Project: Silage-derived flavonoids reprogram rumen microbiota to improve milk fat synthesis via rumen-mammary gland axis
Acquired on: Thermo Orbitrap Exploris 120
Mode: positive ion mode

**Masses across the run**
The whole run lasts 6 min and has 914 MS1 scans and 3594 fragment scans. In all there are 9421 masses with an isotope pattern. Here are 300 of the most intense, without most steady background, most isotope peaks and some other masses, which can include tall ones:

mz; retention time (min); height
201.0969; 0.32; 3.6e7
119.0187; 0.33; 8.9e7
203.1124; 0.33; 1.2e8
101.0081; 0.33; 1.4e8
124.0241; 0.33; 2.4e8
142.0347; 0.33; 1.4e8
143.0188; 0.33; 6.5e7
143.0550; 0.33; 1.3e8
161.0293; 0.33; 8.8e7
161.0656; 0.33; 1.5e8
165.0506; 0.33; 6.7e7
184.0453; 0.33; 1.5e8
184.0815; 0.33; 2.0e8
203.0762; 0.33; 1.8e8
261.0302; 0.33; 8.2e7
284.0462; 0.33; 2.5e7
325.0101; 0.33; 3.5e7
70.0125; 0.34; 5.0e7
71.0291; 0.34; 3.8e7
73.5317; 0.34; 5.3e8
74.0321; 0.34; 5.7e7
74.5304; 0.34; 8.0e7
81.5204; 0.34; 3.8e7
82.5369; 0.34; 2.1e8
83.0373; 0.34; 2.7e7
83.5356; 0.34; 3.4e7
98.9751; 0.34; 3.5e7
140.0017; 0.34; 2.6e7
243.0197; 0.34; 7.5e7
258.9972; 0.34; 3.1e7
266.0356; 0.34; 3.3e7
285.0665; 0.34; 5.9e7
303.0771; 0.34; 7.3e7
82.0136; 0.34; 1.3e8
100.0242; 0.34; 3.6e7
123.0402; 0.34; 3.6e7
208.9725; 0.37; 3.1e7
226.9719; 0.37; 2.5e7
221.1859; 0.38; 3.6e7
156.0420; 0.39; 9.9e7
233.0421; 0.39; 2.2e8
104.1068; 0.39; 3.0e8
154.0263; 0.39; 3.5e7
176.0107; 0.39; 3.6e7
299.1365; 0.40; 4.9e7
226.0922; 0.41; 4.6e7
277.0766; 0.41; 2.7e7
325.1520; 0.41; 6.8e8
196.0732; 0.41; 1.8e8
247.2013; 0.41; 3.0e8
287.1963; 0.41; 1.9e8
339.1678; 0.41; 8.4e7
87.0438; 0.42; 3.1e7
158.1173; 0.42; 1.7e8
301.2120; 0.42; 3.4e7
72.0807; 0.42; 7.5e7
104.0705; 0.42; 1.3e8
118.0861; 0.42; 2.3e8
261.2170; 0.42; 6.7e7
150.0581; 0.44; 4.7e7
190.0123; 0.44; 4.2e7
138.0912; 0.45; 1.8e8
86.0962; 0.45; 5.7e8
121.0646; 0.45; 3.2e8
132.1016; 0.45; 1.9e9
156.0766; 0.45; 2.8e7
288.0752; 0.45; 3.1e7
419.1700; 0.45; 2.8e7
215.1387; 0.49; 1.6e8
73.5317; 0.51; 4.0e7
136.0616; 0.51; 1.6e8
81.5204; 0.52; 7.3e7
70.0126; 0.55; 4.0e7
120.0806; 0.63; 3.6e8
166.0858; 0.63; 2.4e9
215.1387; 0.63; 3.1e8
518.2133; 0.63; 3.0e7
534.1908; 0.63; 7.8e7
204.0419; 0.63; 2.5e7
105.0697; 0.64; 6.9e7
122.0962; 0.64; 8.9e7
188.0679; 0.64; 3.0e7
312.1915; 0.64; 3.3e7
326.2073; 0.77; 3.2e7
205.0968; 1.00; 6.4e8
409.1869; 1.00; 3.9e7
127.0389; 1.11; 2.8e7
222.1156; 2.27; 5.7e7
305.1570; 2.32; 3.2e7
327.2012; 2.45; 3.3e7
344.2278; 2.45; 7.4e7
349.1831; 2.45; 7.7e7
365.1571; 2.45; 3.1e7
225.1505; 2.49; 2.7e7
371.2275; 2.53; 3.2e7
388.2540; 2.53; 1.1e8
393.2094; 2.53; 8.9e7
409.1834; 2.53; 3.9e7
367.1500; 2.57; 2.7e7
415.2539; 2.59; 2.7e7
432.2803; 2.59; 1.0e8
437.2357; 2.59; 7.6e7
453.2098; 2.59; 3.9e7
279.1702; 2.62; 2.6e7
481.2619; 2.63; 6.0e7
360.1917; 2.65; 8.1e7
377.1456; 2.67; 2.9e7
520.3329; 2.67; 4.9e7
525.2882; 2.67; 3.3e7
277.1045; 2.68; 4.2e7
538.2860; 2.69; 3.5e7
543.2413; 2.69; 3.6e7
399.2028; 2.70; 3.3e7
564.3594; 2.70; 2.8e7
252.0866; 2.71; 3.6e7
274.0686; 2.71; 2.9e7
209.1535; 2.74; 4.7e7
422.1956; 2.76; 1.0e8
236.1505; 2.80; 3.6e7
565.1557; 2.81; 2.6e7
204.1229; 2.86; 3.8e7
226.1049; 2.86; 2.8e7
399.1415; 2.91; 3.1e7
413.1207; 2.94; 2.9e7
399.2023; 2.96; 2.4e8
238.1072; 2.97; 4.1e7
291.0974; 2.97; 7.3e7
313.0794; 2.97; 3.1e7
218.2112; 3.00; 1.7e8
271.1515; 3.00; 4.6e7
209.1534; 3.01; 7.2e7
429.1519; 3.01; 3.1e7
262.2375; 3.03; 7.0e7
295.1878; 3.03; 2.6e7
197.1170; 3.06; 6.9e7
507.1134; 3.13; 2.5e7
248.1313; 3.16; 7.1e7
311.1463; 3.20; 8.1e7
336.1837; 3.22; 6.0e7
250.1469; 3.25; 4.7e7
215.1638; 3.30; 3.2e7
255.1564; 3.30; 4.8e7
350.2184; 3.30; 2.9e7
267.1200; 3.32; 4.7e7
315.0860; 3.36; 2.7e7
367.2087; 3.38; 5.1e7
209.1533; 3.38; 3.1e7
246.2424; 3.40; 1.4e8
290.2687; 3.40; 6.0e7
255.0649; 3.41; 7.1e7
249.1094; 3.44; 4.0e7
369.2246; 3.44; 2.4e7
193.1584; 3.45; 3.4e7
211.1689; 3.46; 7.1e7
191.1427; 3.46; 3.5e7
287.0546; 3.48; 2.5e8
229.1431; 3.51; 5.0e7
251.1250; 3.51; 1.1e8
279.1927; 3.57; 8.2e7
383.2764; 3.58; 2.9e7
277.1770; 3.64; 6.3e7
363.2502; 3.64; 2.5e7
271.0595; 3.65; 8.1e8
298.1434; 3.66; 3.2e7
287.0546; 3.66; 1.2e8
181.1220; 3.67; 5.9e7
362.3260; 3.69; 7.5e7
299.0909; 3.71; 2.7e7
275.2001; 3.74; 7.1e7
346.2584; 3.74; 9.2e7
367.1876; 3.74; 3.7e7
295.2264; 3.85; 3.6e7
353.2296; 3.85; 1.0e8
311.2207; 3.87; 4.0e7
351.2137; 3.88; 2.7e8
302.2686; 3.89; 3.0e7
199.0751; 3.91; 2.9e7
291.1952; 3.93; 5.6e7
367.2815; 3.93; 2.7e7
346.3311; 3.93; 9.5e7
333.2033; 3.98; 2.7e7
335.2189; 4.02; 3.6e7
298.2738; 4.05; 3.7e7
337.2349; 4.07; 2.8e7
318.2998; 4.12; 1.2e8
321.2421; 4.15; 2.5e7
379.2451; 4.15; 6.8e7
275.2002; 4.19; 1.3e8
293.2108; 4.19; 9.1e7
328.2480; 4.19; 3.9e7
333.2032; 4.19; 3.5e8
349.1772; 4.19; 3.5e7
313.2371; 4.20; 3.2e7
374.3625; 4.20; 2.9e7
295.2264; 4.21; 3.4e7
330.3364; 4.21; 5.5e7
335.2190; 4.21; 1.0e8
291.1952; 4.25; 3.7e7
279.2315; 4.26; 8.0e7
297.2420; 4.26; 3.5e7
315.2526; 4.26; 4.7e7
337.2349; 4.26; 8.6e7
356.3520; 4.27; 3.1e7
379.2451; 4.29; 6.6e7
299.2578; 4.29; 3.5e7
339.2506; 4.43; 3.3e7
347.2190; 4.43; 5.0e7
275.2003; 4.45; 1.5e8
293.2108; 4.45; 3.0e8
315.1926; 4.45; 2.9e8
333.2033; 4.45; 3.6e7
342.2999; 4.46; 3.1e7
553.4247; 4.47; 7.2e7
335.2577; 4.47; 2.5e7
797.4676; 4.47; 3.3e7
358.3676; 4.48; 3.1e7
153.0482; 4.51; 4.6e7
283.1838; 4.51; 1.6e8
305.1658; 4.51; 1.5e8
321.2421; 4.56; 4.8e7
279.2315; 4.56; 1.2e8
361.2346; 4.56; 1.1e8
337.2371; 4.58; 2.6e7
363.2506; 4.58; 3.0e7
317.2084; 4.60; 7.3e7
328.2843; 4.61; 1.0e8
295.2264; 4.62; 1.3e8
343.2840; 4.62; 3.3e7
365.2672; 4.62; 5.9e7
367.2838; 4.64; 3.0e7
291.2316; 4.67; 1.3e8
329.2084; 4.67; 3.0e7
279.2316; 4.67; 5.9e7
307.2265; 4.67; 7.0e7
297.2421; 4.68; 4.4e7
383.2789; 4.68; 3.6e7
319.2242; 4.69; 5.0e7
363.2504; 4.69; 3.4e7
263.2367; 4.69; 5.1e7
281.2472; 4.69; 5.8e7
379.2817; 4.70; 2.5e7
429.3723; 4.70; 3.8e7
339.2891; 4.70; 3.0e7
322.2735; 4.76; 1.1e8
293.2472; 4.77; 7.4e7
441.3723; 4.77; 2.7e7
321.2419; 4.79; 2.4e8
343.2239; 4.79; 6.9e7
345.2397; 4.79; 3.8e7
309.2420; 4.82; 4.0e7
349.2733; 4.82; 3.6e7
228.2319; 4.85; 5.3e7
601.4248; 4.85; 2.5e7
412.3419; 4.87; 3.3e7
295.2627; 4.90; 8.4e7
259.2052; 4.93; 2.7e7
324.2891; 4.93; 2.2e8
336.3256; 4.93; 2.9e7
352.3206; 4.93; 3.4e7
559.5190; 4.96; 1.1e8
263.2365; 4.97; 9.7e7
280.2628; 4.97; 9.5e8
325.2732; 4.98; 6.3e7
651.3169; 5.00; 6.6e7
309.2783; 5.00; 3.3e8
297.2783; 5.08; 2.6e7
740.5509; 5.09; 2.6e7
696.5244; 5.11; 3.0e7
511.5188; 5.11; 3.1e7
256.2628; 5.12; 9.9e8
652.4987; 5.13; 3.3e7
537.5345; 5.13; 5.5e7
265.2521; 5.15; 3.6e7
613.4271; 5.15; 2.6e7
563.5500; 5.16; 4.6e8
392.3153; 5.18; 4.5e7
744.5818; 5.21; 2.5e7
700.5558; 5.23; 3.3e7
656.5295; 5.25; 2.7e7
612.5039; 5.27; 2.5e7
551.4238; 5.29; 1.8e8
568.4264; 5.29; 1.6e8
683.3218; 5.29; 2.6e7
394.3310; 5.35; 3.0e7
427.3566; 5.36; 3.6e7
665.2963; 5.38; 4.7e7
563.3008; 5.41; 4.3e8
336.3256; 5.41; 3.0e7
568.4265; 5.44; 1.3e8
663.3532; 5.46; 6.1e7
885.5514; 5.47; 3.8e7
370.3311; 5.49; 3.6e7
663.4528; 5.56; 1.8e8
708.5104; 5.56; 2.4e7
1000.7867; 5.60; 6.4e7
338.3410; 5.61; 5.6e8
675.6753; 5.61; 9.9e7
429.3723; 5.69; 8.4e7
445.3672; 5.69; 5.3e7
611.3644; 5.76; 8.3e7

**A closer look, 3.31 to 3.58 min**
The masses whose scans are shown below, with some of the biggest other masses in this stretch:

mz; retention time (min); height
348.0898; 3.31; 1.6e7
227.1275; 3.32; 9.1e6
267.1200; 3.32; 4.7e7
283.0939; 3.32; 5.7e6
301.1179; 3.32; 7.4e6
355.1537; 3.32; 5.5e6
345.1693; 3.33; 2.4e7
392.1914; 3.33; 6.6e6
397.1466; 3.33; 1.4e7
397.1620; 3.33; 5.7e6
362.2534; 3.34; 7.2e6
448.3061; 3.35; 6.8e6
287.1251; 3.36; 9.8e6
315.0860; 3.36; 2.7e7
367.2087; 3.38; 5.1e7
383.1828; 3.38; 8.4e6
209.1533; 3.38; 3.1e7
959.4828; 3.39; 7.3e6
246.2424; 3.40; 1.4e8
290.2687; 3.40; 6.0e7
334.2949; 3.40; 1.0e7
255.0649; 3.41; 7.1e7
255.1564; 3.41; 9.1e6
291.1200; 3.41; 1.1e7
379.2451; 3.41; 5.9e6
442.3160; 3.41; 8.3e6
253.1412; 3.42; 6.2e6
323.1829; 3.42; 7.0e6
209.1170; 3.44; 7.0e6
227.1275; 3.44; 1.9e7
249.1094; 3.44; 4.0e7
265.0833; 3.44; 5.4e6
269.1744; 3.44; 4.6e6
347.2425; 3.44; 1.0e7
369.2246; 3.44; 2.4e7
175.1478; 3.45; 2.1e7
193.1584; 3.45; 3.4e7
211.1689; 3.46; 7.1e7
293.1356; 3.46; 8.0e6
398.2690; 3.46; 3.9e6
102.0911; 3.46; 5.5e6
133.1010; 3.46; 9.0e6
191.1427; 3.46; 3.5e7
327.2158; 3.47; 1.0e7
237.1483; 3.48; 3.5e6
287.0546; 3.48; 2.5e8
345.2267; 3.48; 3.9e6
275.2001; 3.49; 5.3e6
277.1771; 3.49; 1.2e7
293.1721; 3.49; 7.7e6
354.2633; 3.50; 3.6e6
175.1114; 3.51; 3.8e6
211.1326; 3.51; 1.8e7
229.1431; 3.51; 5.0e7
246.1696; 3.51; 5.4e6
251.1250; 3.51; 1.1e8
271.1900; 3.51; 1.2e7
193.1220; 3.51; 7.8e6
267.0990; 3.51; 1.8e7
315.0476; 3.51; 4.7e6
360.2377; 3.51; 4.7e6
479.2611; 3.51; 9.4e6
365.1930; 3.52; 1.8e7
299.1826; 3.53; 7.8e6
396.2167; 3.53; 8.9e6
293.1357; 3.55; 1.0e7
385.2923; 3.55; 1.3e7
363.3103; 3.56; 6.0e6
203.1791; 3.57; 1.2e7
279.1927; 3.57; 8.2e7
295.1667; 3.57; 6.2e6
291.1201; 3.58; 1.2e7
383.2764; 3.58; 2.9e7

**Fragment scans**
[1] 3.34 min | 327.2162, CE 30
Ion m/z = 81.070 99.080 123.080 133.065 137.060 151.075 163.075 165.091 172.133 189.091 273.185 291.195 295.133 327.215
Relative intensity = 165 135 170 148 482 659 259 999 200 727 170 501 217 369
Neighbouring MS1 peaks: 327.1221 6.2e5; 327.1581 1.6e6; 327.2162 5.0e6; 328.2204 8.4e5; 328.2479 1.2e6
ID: Best ion formula, uncertain: C18H31O5+.
Assigned peaks:
- 327.215 = C18H31O5+ precursor
- 291.195 = C18H27O3+
- 273.185 = C18H25O2+
- 165.091 = C10H13O2+
- 163.075 = C10H11O2+
- 151.075 = C9H11O2+
- 137.060 = C8H9O2+
- 133.065 = C9H9O+
- 123.080 = C8H11O+
- 99.080 = C6H11O+
- 81.070 = C6H9+

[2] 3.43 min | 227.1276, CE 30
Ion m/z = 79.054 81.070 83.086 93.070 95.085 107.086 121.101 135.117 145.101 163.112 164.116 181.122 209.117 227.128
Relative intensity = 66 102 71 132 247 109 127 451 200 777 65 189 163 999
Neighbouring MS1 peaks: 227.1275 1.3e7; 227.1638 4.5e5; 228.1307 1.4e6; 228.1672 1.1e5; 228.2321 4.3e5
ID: The ion is C12H19O4+.
Assigned peaks:
- 227.128 = C12H19O4+ precursor
- 209.117 = C12H17O3+
- 181.122 = C11H17O2+
- 163.112 = C11H15O+
- 145.101 = C11H13+
- 135.117 = C10H15+
- 121.101 = C9H13+
- 107.086 = C8H11+
- 95.085 = C7H11+
- 93.070 = C7H9+
- 83.086 = C6H11+
- 81.070 = C6H9+
- 79.054 = C6H7+

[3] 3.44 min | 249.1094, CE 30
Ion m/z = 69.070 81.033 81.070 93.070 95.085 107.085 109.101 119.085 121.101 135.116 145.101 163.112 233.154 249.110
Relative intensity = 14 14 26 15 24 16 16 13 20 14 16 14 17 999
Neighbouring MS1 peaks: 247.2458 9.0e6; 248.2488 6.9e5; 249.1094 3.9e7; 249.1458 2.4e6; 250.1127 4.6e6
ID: Comes out with scan 2, and the two masses fit one molecule, C12H18O4, as [M+H]+ there and [M+Na]+ here. That would make the ion C12H18NaO4+.
Assigned peaks:
- 249.110 = C12H18NaO4+ precursor
- 163.112 = C11H15O+
- 145.101 = C11H13+
- 135.116 = C10H15+
- 121.101 = C9H13+
- 119.085 = C9H11+
- 109.101 = C8H13+
- 107.085 = C8H11+
- 95.085 = C7H11+
- 93.070 = C7H9+
- 81.070 = C6H9+
- 81.033 = C5H5O+
- 69.070 = C5H9+

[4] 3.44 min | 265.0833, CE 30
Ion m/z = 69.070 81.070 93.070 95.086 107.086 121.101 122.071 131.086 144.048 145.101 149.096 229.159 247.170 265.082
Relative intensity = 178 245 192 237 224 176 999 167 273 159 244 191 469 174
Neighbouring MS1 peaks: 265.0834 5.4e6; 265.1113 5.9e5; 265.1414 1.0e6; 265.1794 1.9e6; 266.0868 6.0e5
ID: Comes out with scan 3, and the two masses fit one molecule, C12H18O4, as [M+Na]+ there and [M+K]+ here. The ion is then C12H18KO4+.
Assigned peaks:
- 265.082 = C12H18KO4+ precursor
- 149.096 = C10H13O+
- 145.101 = C11H13+
- 131.086 = C10H11+
- 121.101 = C9H13+
- 107.086 = C8H11+
- 95.086 = C7H11+
- 93.070 = C7H9+
- 81.070 = C6H9+
- 69.070 = C5H9+

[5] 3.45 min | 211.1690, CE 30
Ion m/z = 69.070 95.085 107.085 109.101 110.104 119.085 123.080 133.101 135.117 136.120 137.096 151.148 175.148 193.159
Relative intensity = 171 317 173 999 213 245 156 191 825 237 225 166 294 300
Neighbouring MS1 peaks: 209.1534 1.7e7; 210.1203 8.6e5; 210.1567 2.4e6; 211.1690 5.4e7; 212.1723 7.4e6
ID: The ion is C13H23O2+.
Assigned peaks:
- 193.159 = C13H21O+
- 175.148 = C13H19+
- 151.148 = C11H19+
- 137.096 = C9H13O+
- 135.117 = C10H15+
- 133.101 = C10H13+
- 123.080 = C8H11O+
- 109.101 = C8H13+
- 107.085 = C8H11+
- 95.085 = C7H11+
- 69.070 = C5H9+

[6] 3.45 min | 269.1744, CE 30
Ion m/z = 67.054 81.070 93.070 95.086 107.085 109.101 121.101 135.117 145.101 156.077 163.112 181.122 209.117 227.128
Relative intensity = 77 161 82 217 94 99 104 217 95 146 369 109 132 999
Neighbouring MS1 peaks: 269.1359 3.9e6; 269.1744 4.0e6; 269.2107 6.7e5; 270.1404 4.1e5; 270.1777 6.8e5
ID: The ion is C15H25O4+.
Assigned peaks:
- 227.128 = C12H19O4+
- 209.117 = C12H17O3+
- 181.122 = C11H17O2+
- 163.112 = C11H15O+
- 145.101 = C11H13+
- 135.117 = C10H15+
- 121.101 = C9H13+
- 109.101 = C8H13+
- 107.085 = C8H11+
- 95.086 = C7H11+
- 93.070 = C7H9+
- 81.070 = C6H9+
- 67.054 = C5H7+

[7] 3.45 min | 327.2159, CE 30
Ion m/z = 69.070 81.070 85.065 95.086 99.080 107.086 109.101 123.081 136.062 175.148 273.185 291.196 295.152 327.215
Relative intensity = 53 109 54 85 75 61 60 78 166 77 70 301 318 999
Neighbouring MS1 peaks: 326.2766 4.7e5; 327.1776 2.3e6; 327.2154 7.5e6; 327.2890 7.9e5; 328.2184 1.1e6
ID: Likely formula C18H30O5 ([M+H]+, ion C18H31O5+). A better scan would help confirm this.
Assigned peaks:
- 327.215 = C18H31O5+ precursor
- 291.196 = C18H27O3+
- 273.185 = C18H25O2+
- 175.148 = C13H19+
- 123.081 = C8H11O+
- 109.101 = C8H13+
- 107.086 = C8H11+
- 99.080 = C6H11O+
- 95.086 = C7H11+
- 85.065 = C5H9O+
- 81.070 = C6H9+
- 69.070 = C5H9+

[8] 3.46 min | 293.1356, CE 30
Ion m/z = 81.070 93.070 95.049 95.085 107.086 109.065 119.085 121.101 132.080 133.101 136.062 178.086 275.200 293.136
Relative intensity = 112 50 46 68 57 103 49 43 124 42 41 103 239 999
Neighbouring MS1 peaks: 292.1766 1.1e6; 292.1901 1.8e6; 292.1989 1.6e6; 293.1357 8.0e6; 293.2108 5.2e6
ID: Best ion formula, uncertain: C14H22NaO5+.
Assigned peaks:
- 293.136 = C14H22NaO5+ precursor
- 133.101 = C10H13+
- 121.101 = C9H13+
- 119.085 = C9H11+
- 109.065 = C7H9O+
- 107.086 = C8H11+
- 95.085 = C7H11+
- 95.049 = C6H7O+
- 93.070 = C7H9+
- 81.070 = C6H9+

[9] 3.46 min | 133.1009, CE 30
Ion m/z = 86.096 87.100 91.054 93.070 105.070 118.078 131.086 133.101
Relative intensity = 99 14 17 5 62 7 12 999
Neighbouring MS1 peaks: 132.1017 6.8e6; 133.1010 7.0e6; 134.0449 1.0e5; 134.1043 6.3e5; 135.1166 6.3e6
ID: Comes out with scan 5, which has this ion among its fragments, so it may be a piece formed before the scan. Going by this scan only: Losses from the precursor: C2H4 to 105.070, C3H6 to 91.054. Low-mass fragments fit 131.086 C10H11+, 105.070 C8H9+, 93.070 C7H9+, 91.054 C7H7+. Possible markers: 91.054 (benzyl or tropylium).

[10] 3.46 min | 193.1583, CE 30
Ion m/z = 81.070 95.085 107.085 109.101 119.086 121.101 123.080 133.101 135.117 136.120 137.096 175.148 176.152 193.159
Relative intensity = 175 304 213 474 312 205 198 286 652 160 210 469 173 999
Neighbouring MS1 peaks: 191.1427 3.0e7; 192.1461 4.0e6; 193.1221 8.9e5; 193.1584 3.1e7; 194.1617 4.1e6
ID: Elutes with scan 5, and together they fit one molecule, C13H22O2, as [M+H]+ there and [M+H-H2O]+ here. The ion is then C13H21O+.
Assigned peaks:
- 193.159 = C13H21O+ precursor
- 175.148 = C13H19+
- 137.096 = C9H13O+
- 135.117 = C10H15+
- 133.101 = C10H13+
- 123.080 = C8H11O+
- 121.101 = C9H13+
- 119.086 = C9H11+
- 109.101 = C8H13+
- 107.085 = C8H11+
- 95.085 = C7H11+
- 81.070 = C6H9+

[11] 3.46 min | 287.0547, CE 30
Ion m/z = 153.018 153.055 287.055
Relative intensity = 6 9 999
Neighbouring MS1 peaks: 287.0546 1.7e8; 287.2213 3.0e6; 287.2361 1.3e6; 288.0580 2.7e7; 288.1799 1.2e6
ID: The ion is C15H11O6+.

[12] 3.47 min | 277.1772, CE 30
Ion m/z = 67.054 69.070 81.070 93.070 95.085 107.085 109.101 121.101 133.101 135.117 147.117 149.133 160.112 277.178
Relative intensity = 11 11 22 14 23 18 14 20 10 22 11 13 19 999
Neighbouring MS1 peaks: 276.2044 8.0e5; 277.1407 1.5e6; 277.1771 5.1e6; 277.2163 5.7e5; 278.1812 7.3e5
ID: Best ion formula, uncertain: C15H26NaO3+.
Assigned peaks:
- 277.178 = C15H26NaO3+ precursor
- 149.133 = C11H17+
- 147.117 = C11H15+
- 135.117 = C10H15+
- 133.101 = C10H13+
- 121.101 = C9H13+
- 109.101 = C8H13+
- 107.085 = C8H11+
- 95.085 = C7H11+
- 93.070 = C7H9+
- 81.070 = C6H9+
- 69.070 = C5H9+
- 67.054 = C5H7+

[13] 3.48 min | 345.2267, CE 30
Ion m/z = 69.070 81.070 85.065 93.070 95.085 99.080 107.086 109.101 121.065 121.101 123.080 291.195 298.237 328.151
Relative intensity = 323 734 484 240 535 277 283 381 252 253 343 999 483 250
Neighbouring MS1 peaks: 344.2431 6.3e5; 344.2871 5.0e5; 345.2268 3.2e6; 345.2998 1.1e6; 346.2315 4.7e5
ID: Losses from the precursor: 3 H2O to 291.195. Low-mass fragments fit 123.080 C8H11O+, 121.101 C9H13+, 121.065 C8H9O+, 109.101 C8H13+, 107.086 C8H11+, 99.080 C6H11O+, 95.085 C7H11+, 93.070 C7H9+, 85.065 C5H9O+, 81.070 C6H9+, 69.070 C5H9+.

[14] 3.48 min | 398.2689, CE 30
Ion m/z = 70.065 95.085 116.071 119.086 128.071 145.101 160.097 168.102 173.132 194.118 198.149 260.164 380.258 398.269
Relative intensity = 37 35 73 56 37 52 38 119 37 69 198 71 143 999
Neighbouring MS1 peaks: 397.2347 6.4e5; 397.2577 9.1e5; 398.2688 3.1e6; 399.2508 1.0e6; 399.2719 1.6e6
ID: The ion is C25H36NO3+.
Assigned peaks:
- 398.269 = C25H36NO3+ precursor
- 380.258 = C25H34NO2+
- 260.164 = C16H22NO2+
- 198.149 = C11H20NO2+
- 194.118 = C11H16NO2+
- 173.132 = C13H17+
- 168.102 = C9H14NO2+
- 160.097 = C7H14NO3+
- 145.101 = C11H13+
- 128.071 = C6H10NO2+
- 119.086 = C9H11+
- 116.071 = C5H10NO2+
- 95.085 = C7H11+
- 70.065 = C4H8N+

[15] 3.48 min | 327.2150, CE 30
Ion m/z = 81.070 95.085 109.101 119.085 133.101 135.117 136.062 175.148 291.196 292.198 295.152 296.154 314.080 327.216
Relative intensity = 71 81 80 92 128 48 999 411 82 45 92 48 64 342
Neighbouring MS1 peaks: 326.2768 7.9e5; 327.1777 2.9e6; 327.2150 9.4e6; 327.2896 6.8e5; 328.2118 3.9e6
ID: Best ion formula, uncertain: C18H31O5+. A better scan would help confirm this. Much of the strong signal is not assigned to this ion.

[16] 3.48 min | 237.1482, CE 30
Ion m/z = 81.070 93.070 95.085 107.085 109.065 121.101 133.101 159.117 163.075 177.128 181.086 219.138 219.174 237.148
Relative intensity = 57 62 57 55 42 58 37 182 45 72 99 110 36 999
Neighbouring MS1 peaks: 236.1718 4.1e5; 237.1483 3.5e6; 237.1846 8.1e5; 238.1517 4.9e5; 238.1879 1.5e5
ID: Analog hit: 6-Oxocativic acid | CC1=CC(=O)C2C(C)(C)CCCC2(C)C1CCC(C)CC(=O)O | [M+H]+ | delta -84.0939 | -C6H12. 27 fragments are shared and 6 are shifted. Likely C14H20O3, observed as [M+H]+. The link is tentative.
Assigned peaks:
- 237.148 = C14H21O3+ precursor
- 219.138 = C14H19O2+
- 177.128 = C12H17O+
- 163.075 = C10H11O2+
- 159.117 = C12H15+
- 133.101 = C10H13+
- 121.101 = C9H13+
- 109.065 = C7H9O+
- 107.085 = C8H11+
- 95.085 = C7H11+
- 93.070 = C7H9+
- 81.070 = C6H9+

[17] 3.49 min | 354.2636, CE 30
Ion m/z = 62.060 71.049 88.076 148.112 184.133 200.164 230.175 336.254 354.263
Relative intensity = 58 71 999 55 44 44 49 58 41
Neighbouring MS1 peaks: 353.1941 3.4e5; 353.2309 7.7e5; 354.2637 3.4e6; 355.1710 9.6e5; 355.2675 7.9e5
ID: Likely formula C20H35NO4 ([M+H]+, ion C20H36NO4+).
Assigned peaks:
- 354.263 = C20H36NO4+ precursor
- 230.175 = C12H24NO3+
- 200.164 = C11H22NO2+
- 184.133 = C10H18NO2+
- 148.112 = C10H14N+
- 88.076 = C4H10NO+
- 71.049 = C4H7O+
- 62.060 = C2H8NO+

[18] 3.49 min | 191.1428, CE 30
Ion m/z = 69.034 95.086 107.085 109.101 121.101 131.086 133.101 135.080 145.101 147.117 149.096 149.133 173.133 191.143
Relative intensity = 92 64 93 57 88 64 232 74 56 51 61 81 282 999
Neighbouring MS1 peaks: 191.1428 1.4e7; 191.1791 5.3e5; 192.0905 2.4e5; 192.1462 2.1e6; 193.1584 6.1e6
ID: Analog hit: 1-methyl-4-(6-methylhept-5-en-2-yl)-2,3-dioxabicyclo[2.2.2]oct-5-ene | CC(C)=CCCC(C)C12C=CC(C)(CC1)OO2 | [M+H-H2O]+ | delta -28.0313 | -C2H4. 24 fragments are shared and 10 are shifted. That gives C13H19O+. The formula is firmer than the structure.
Assigned peaks:
- 191.143 = C13H19O+ precursor
- 173.133 = C13H17+
- 149.133 = C11H17+
- 149.096 = C10H13O+
- 147.117 = C11H15+
- 145.101 = C11H13+
- 135.080 = C9H11O+
- 133.101 = C10H13+
- 131.086 = C10H11+
- 121.101 = C9H13+
- 109.101 = C8H13+
- 107.085 = C8H11+
- 95.086 = C7H11+
- 69.034 = C4H5O+

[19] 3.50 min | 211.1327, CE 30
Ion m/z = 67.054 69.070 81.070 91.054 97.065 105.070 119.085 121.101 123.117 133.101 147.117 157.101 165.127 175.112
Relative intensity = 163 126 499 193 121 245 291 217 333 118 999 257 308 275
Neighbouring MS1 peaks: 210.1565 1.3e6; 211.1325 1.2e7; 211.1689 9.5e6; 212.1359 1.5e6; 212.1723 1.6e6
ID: The ion is C12H19O3+.
Assigned peaks:
- 175.112 = C12H15O+
- 165.127 = C11H17O+
- 157.101 = C12H13+
- 147.117 = C11H15+
- 133.101 = C10H13+
- 123.117 = C9H15+
- 121.101 = C9H13+
- 119.085 = C9H11+
- 105.070 = C8H9+
- 97.065 = C6H9O+
- 91.054 = C7H7+
- 81.070 = C6H9+
- 69.070 = C5H9+
- 67.054 = C5H7+

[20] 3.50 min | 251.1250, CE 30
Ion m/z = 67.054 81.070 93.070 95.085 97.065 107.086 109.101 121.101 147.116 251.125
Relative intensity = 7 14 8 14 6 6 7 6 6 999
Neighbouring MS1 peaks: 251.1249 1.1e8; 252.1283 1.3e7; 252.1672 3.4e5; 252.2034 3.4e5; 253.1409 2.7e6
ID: Likely the lipid FA 12:2;O2 (C12H20O4, [M+Na]+). Another ion of the same compound would help confirm this.
Assigned peaks:
- 251.125 = C12H20NaO4+ precursor
- 147.116 = C11H15+
- 121.101 = C9H13+
- 109.101 = C8H13+
- 107.086 = C8H11+
- 97.065 = C6H9O+
- 95.085 = C7H11+
- 93.070 = C7H9+
- 81.070 = C6H9+
- 67.054 = C5H7+

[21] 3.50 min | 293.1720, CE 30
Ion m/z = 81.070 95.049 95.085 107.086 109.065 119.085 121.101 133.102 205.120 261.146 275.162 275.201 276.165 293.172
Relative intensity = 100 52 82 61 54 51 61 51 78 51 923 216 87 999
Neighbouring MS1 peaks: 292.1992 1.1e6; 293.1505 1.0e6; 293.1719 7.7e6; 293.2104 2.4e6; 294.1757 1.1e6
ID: Likely formula C15H26O4 ([M+Na]+, ion C15H26NaO4+).
Assigned peaks:
- 293.172 = C15H26NaO4+ precursor
- 275.162 = C15H24NaO3+
- 261.146 = C14H22NaO3+
- 205.120 = C11H18NaO2+
- 133.102 = C10H13+
- 121.101 = C9H13+
- 119.085 = C9H11+
- 109.065 = C7H9O+
- 107.086 = C8H11+
- 95.085 = C7H11+
- 95.049 = C6H7O+
- 81.070 = C6H9+

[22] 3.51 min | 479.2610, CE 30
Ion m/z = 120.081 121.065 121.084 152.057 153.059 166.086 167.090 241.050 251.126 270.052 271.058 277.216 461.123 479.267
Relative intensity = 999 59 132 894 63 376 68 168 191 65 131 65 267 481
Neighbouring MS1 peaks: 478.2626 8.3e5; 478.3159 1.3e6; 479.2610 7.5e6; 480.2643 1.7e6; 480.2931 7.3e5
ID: Low-mass fragments fit 166.086 C9H12NO2+, 121.065 C8H9O+, 120.081 C8H10N+. Possible markers: 120.081 (phenylalanine immonium).

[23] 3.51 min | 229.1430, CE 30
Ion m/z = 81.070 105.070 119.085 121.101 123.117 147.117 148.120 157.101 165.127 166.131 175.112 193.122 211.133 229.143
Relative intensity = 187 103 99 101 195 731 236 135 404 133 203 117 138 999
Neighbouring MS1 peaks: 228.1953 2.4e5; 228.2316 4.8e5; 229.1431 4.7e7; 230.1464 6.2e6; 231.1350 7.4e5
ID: Elutes with scan 20, and the two masses fit one molecule, C12H20O4, as [M+Na]+ there and [M+H]+ here. Likely the lipid FA 12:2;O2 (C12H20O4, [M+H]+).
Assigned peaks:
- 229.143 = C12H21O4+ precursor
- 211.133 = C12H19O3+
- 193.122 = C12H17O2+
- 175.112 = C12H15O+
- 165.127 = C11H17O+
- 157.101 = C12H13+
- 147.117 = C11H15+
- 123.117 = C9H15+
- 121.101 = C9H13+
- 119.085 = C9H11+
- 105.070 = C8H9+
- 81.070 = C6H9+

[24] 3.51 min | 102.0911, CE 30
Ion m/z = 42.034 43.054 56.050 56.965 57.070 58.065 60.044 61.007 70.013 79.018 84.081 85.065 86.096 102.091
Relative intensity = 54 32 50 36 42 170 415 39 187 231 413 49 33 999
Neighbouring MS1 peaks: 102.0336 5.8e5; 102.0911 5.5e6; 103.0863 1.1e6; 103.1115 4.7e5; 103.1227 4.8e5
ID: The ion is C5H12NO+.
Assigned peaks:
- 102.091 = C5H12NO+ precursor
- 85.065 = C5H9O+
- 84.081 = C5H10N+
- 60.044 = C2H6NO+
- 58.065 = C3H8N+
- 57.070 = C4H9+
- 56.050 = C3H6N+
- 43.054 = C3H7+
- 42.034 = C2H4N+

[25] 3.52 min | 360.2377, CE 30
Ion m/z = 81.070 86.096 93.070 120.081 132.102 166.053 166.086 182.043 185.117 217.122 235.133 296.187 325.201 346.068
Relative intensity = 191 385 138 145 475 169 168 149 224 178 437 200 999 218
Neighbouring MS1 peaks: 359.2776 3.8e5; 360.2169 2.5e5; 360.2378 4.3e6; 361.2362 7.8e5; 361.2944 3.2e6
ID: Best ion formula, uncertain: C18H34NO6+.
Assigned peaks:
- 325.201 = C18H29O5+
- 185.117 = C10H17O3+
- 166.086 = C9H12NO2+
- 93.070 = C7H9+
- 81.070 = C6H9+

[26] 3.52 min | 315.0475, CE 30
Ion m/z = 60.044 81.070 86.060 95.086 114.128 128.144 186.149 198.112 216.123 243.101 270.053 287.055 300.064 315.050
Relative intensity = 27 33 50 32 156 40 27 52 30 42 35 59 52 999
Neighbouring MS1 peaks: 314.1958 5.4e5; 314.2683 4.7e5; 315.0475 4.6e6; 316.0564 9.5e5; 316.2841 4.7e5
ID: Low-mass fragments fit 114.128 C7H16N+, 95.086 C7H11+, 86.060 C4H8NO+, 81.070 C6H9+, 60.044 C2H6NO+.

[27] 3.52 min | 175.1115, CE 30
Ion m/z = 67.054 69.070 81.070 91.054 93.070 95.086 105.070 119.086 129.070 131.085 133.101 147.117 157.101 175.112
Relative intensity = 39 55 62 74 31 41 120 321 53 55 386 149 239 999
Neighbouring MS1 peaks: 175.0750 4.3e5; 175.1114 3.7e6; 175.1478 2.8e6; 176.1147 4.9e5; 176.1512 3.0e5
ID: Elutes with scan 19, and together they fit one molecule, C12H18O3, as [M+H]+ there and [M+H-2H2O]+ here. The ion is then C12H15O+.
Assigned peaks:
- 175.112 = C12H15O+ precursor
- 157.101 = C12H13+
- 147.117 = C11H15+
- 133.101 = C10H13+
- 131.085 = C10H11+
- 129.070 = C10H9+
- 119.086 = C9H11+
- 105.070 = C8H9+
- 95.086 = C7H11+
- 93.070 = C7H9+
- 91.054 = C7H7+
- 81.070 = C6H9+
- 69.070 = C5H9+
- 67.054 = C5H7+

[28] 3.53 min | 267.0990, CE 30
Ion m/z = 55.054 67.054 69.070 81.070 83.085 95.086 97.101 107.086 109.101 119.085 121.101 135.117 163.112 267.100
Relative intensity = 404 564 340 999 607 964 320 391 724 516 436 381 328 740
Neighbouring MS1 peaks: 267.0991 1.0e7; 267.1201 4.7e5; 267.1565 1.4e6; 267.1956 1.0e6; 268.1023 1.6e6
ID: Elutes with scan 20, and together they fit one molecule, C12H20O4, as [M+Na]+ there and [M+K]+ here. Going by this scan only: Low-mass fragments fit 163.112 C11H15O+, 121.101 C9H13+, 119.085 C9H11+, 109.101 C8H13+, 107.086 C8H11+, 97.101 C7H13+, 95.086 C7H11+, 83.085 C6H11+, 81.070 C6H9+, 69.070 C5H9+, 67.054 C5H7+, 55.054 C4H7+.

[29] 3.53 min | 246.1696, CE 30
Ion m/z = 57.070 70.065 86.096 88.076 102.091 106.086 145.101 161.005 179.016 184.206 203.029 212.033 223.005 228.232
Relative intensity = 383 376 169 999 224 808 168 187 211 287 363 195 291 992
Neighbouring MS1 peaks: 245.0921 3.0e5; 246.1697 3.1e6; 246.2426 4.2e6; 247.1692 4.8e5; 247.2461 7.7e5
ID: Comes out with scan 20, and together they fit one molecule, C12H20O4, as [M+Na]+ there and [M+NH4]+ here. That would make the ion C12H24NO4+.
Assigned peaks:
- 145.101 = C11H13+
- 57.070 = C4H9+

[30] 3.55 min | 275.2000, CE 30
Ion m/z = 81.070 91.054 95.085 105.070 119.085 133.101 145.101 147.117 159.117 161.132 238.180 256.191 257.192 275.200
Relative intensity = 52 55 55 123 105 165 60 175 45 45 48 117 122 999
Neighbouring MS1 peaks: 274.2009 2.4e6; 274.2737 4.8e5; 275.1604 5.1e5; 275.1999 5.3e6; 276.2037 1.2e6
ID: The ion is C18H27O2+.
Assigned peaks:
- 275.200 = C18H27O2+ precursor
- 161.132 = C12H17+
- 159.117 = C12H15+
- 147.117 = C11H15+
- 145.101 = C11H13+
- 133.101 = C10H13+
- 119.085 = C9H11+
- 105.070 = C8H9+
- 95.085 = C7H11+
- 91.054 = C7H7+
- 81.070 = C6H9+

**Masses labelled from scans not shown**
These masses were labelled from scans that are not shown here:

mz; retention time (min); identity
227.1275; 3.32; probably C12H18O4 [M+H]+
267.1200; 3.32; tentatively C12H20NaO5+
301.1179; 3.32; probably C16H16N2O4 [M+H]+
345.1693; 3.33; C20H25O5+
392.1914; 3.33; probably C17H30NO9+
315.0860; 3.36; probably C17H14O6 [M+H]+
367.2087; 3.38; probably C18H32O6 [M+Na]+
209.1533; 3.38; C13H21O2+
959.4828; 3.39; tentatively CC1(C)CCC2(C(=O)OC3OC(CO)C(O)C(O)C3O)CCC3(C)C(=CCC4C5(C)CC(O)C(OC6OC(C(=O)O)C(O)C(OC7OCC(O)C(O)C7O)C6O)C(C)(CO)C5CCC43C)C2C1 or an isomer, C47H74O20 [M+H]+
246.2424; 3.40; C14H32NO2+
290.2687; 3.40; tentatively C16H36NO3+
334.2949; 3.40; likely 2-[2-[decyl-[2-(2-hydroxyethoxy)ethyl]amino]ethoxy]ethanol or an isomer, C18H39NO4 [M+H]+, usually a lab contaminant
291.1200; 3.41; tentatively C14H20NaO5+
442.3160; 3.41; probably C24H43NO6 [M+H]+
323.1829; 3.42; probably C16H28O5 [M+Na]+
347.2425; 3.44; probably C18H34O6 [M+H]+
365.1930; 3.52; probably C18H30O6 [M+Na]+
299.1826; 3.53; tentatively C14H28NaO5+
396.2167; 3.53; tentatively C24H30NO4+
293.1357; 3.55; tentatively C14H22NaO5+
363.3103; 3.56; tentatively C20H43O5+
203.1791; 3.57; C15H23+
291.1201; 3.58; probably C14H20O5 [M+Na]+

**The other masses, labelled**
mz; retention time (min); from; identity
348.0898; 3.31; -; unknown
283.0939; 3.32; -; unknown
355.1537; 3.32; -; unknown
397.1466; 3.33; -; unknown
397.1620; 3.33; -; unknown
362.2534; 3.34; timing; probably [M+NH4]+ of the molecule that gives 367.2087 (C18H32O6)
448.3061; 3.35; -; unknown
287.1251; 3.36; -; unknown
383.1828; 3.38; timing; probably [M+K]+ of the molecule that gives 367.2087 (C18H32O6)
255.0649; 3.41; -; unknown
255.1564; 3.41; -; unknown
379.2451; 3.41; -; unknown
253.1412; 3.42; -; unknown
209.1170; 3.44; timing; probably [M+H-H2O]+ of the molecule that gives 249.1094 (C12H18O4)
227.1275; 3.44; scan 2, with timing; probably [M+H]+ of the molecule that gives 249.1094 (C12H18O4)
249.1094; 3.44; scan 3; probably C12H18O4 [M+Na]+
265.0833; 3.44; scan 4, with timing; probably [M+K]+ of the molecule that gives 249.1094 (C12H18O4)
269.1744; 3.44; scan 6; C15H25O4+
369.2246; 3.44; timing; probably [M+Na]+ of the molecule that gives 347.2425 (C18H34O6)
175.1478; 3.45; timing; probably [M+H-2H2O]+ of the molecule that gives 211.1689 (C13H22O2)
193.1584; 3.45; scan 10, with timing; probably [M+H-H2O]+ of the molecule that gives 211.1689 (C13H22O2)
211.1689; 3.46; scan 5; C13H23O2+, which with 193.1584, 175.1478 and 133.1010 fits [M+H]+ of C13H22O2
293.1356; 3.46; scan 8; tentatively C14H22NaO5+
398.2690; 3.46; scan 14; C25H36NO3+
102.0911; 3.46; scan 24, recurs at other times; C5H12NO+ (perhaps background, or a peak's tail)
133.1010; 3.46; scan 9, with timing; probably an in-source fragment of the molecule that gives 211.1689 (C13H22O2)
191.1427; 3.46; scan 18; C13H19O+
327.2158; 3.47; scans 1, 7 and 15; probably C18H30O5 [M+H]+
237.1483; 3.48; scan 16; probably C14H20O3 [M+H]+
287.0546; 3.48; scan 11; probably C15H11O6+
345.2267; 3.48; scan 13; unknown
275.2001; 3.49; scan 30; C18H27O2+
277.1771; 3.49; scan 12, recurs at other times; tentatively C15H26NaO3+ (perhaps background, or a peak's tail)
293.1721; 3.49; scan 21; probably C15H26O4 [M+Na]+
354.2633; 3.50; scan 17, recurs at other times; probably C20H35NO4 [M+H]+ (perhaps background, or a peak's tail)
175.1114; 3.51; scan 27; C12H15O+
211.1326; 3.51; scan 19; C12H19O3+
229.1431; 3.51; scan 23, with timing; probably [M+H]+ of the molecule that gives 251.1250 (likely FA 12:2;O2)
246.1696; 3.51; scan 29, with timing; probably [M+NH4]+ of the molecule that gives 251.1250 (likely FA 12:2;O2)
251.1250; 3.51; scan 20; likely FA 12:2;O2, C12H20O4 [M+Na]+
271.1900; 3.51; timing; probably [M+H]+ of the molecule that gives 293.1721 (C15H26O4)
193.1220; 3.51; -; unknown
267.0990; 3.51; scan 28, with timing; probably [M+K]+ of the molecule that gives 251.1250 (likely FA 12:2;O2)
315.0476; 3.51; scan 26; unknown
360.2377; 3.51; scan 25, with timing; probably [M+NH4]+ of the molecule that gives 365.1930 (C18H30O6)
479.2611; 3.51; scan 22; unknown
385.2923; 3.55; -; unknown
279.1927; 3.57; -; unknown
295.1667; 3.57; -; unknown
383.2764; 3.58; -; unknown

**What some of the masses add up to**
- At 3.38 min, 3 masses probably come from one molecule, C18H32O6: 367.2087 [M+Na]+, 362.2534 [M+NH4]+ and 383.1828 [M+K]+.
- At 3.44 min, 4 masses probably come from one molecule, C12H18O4: 249.1094 [M+Na]+, 227.1275 [M+H]+, 265.0833 [M+K]+ and 209.1170 [M+H-H2O]+.
- At 3.44 min, 2 masses probably come from one molecule, C18H34O6: 347.2425 [M+H]+ and 369.2246 [M+Na]+.
- At 3.46 min, 4 masses probably come from one molecule, C13H22O2: 211.1689 [M+H]+, 193.1584 [M+H-H2O]+, 175.1478 [M+H-2H2O]+ and 133.1010 fragment.
- At 3.49 min, 2 masses probably come from one molecule, C15H26O4: 293.1721 [M+Na]+ and 271.1900 [M+H]+.
- At 3.51 min, 4 masses probably come from one molecule, likely FA 12:2;O2 (C12H20O4): 251.1250 [M+Na]+, 229.1431 [M+H]+, 246.1696 [M+NH4]+ and 267.0990 [M+K]+.
- At 3.52 min, 2 masses probably come from one molecule, C18H30O6: 365.1930 [M+Na]+ and 360.2377 [M+NH4]+.